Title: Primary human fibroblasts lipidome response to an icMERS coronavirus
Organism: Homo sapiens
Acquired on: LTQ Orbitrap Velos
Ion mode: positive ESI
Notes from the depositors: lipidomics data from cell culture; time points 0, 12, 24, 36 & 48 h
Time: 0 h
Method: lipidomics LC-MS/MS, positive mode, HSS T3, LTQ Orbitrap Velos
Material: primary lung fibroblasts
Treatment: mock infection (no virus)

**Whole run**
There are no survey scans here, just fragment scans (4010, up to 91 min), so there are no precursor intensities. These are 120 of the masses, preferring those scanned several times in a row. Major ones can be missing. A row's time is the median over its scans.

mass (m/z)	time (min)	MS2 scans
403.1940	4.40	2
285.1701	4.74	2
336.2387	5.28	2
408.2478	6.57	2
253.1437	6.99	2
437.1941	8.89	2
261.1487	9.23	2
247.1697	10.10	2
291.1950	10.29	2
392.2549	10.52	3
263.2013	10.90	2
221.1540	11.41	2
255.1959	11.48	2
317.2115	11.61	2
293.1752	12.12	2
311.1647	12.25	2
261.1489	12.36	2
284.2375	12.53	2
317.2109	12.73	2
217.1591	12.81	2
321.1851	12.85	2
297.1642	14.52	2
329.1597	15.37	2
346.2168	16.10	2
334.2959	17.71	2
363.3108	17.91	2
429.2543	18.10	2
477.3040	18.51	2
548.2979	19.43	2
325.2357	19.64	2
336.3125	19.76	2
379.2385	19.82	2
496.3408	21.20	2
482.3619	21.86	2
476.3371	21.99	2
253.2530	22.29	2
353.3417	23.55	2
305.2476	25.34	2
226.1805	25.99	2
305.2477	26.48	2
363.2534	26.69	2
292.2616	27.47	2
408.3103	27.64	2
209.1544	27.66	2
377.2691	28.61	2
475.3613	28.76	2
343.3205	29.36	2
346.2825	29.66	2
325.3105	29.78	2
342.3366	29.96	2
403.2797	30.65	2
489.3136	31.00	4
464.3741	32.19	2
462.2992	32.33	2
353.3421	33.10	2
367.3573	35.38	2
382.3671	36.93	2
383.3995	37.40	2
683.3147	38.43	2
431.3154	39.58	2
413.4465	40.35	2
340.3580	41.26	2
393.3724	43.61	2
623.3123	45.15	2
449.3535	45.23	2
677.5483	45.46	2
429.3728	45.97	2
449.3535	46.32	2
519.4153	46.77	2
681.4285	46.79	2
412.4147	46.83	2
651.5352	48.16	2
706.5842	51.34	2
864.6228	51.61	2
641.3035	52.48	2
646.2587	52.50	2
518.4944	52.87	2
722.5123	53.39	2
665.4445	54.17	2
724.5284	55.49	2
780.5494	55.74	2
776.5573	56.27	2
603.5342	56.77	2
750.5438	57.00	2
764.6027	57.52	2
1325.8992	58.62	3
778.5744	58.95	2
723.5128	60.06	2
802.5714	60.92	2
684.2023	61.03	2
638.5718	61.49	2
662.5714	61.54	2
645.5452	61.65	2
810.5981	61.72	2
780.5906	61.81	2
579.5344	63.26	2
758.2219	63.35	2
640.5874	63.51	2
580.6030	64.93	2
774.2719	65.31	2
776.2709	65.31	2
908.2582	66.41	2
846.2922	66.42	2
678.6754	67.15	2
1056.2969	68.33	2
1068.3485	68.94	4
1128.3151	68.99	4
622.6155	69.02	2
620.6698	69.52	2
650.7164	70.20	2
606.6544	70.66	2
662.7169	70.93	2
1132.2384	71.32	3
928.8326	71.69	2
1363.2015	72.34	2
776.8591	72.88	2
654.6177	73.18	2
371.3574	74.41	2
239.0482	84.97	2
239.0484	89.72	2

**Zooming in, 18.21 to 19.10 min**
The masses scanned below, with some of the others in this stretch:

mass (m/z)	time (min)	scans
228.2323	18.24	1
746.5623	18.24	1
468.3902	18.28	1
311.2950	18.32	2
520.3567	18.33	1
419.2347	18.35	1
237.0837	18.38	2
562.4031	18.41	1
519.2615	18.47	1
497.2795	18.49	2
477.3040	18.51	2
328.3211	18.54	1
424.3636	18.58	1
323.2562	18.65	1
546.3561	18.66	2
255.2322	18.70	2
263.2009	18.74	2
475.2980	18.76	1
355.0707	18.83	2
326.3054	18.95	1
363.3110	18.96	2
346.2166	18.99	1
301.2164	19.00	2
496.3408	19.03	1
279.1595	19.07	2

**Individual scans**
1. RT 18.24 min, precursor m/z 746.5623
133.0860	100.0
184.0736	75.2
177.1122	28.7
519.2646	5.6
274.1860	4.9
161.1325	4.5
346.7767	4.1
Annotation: Fragments with one fitting formula: 133.0860 C6H13O3+. Commonly read as 133.0860 (polyethylene glycol unit), though other structures fit. Ranked ion formulas (unconfirmed): C41H82NO6P2+ 0.39.

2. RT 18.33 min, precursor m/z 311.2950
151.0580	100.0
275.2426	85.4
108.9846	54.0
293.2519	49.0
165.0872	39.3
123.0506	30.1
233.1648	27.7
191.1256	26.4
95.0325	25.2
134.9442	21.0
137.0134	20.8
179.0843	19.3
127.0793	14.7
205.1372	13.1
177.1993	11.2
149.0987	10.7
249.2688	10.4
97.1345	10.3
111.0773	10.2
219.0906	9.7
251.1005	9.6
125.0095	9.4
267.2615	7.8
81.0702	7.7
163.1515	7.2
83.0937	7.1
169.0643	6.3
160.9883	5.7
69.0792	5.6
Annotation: Tentative composition C20H39O2+. Much of the strong signal is not assigned to this ion.

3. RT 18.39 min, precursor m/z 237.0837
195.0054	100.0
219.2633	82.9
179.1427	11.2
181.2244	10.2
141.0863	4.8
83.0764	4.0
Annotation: Reads as inorganic or metal-containing ion. A better scan would help confirm this.

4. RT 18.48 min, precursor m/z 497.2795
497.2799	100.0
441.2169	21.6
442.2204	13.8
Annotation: Tentatively bis(2,4-ditert-butylphenyl) hydrogen phosphate, CC(C)(C)c1ccc(OP(=O)(O)Oc2ccc(C(C)(C)C)cc2C(C)(C)C)c(C(C)(C)C)c1 (C28H43O4P, [M+Na]+). Another ion of the same compound would help confirm this.
Assigned peaks: 441.2169 C24H35NaO4P+ (C4H8 lost); 497.2799 precursor

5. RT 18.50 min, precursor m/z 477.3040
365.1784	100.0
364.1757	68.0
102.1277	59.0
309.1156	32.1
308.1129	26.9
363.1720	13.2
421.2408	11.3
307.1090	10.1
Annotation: Mass differences fit C4H8 to 421.2408. Fragments with one fitting formula: 102.1277 C6H16N+.

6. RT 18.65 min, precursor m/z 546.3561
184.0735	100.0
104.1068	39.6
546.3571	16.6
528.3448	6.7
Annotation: [M+H]+ of LPC 20:3, C28H52NO7P (rule-based lipid annotation). Double-bond position and branching are not determined.
Assigned peaks: 104.1068 C5H14NO+; 184.0735 C5H15NO4P+; 528.3448 C28H51NO6P+ (H2O lost); 546.3571 precursor

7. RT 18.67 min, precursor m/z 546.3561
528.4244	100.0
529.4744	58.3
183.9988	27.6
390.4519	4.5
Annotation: Ion formula C28H53NO7P+; adduct and structure open. A better scan would help confirm this. Much of the strong signal is not assigned to this ion.

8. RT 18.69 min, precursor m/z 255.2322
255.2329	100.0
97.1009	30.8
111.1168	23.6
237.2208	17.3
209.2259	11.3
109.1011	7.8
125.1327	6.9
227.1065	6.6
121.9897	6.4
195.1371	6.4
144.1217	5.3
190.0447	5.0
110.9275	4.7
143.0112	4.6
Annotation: Ion formula C16H31O2+; adduct and structure open.
Structure candidates for C16H30O2 [M+H]+, most likely first: Vittatalactone, CC(C)CC(C)CC(C)CC(C)C1OC(=O)C1C, p=0.14; 5,13-dimethyltetradec-4-enoic acid, CC(=CCCC(=O)O)CCCCCCCC(C)C, p=0.05; other, p=0.81
Assigned peaks: 97.1009 C7H13+; 109.1011 C8H13+; 111.1168 C8H15+; 125.1327 C9H17+; 209.2259 C15H29+ (CH2O2 lost); 237.2208 C16H29O+ (H2O lost); 255.2329 precursor

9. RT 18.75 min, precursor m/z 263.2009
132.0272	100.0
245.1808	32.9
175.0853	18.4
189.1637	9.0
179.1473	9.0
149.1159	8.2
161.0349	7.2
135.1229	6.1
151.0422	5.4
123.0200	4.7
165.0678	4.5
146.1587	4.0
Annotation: Ion formula C17H27O2+; adduct and structure open. A better scan would help confirm this. Much of the strong signal is not assigned to this ion.

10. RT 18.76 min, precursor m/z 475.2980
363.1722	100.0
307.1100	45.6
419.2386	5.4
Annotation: Ion C28H44O4P+, likely [M+H]+ of C28H43O4P; structure open.
Structure candidates for C28H43O4P [M+H]+, most likely first: bis(2,4-ditert-butylphenyl) hydrogen phosphate, CC(C)(C)c1ccc(OP(=O)(O)Oc2ccc(C(C)(C)C)cc2C(C)(C)C)c(C(C)(C)C)c1, p=0.35; other, p=0.65
Assigned peaks: 307.1100 C16H20O4P+; 363.1722 C20H28O4P+

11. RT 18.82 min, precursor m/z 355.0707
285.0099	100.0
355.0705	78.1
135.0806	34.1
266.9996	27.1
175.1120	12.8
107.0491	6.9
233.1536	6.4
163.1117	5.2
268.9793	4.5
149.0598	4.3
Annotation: Reads as siloxane background ion.

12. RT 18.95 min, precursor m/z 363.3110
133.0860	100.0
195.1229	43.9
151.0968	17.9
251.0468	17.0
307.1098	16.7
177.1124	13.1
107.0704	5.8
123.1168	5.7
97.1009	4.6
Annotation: Ion C20H43O5+, likely [M+H]+ of C20H42O5; structure open. Likely class: Organooxygen compounds.
Assigned peaks: 97.1009 C7H13+; 107.0704 C4H11O3+; 123.1168 C9H15+; 151.0968 C6H15O4+; 195.1229 C8H19O5+

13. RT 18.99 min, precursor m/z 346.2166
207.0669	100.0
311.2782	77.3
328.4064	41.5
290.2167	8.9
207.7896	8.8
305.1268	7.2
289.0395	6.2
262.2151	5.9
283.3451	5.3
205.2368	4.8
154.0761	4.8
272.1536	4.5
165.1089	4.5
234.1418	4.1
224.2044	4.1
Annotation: Tentative composition C22H29NNaO+. Another ion of the same compound would help confirm this. Much of the strong signal is not assigned to this ion.

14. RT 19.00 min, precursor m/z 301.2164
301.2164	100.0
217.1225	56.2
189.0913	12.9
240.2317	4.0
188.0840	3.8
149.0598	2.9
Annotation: Ion formula C20H29O2+; adduct and structure open.
Assigned peaks: 149.0598 C9H9O2+; 189.0913 C12H13O2+; 217.1225 C14H17O2+ (C6H12 lost); 301.2164 precursor

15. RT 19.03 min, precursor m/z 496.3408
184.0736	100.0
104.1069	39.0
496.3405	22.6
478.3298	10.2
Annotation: lysophosphatidylcholine; LPC 16:0; C24H50NO7P; [M+H]+.
Assigned peaks: 104.1069 C5H14NO+; 184.0736 C5H15NO4P+; 478.3298 C24H49NO6P+ (H2O lost); 496.3405 precursor

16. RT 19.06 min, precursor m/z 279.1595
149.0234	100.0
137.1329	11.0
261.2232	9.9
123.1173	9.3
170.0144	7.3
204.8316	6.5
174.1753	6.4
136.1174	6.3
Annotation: Ion C16H23O4+, likely [M+H]+ of C16H22O4; structure open.
Assigned peaks: 123.1173 C9H15+; 137.1329 C10H17+; 149.0234 C8H5O3+

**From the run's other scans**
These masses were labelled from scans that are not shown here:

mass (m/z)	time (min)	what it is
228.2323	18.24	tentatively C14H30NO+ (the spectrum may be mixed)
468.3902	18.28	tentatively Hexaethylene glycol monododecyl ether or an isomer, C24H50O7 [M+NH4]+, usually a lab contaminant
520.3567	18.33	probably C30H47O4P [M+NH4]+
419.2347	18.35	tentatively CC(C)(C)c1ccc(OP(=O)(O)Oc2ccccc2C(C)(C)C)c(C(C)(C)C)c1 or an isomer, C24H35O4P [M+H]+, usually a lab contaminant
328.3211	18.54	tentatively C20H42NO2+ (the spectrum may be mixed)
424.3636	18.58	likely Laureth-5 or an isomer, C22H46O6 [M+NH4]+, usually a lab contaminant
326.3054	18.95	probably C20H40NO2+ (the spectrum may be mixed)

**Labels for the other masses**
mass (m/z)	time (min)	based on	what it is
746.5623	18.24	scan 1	unassigned
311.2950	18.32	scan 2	tentatively C20H39O2+ (the spectrum may be mixed)
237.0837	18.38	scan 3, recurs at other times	probably an inorganic or metal-containing ion (perhaps background, or a peak's tail)
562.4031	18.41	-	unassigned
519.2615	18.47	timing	probably [M+2Na-H]+ of the molecule that gives 497.2795 (C28H43O4P), usually a lab contaminant
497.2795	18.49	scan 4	tentatively bis(2,4-ditert-butylphenyl) hydrogen phosphate, C28H43O4P [M+Na]+, usually a lab contaminant
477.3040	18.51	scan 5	unassigned
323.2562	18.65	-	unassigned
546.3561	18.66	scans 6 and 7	LPC 20:3, C28H52NO7P [M+H]+
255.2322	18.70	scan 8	C16H31O2+
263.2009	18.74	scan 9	probably C17H27O2+ (the spectrum may be mixed)
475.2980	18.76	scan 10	probably C28H43O4P [M+H]+
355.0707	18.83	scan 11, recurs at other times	probably a siloxane background ion (perhaps background, or a peak's tail)
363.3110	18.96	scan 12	probably C20H42O5 [M+H]+
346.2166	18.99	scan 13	tentatively C22H29NNaO+ (the spectrum may be mixed)
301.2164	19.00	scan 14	C20H29O2+
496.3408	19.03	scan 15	LPC 16:0, C24H50NO7P [M+H]+
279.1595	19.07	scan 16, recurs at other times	probably C16H22O4 [M+H]+ (perhaps background, or a peak's tail)

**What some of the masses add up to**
- At 18.49 min, 2 masses probably come from one molecule, tentatively bis(2,4-ditert-butylphenyl) hydrogen phosphate (C28H43O4P), usually a lab contaminant: 497.2795 [M+Na]+ and 519.2615 [M+2Na-H]+.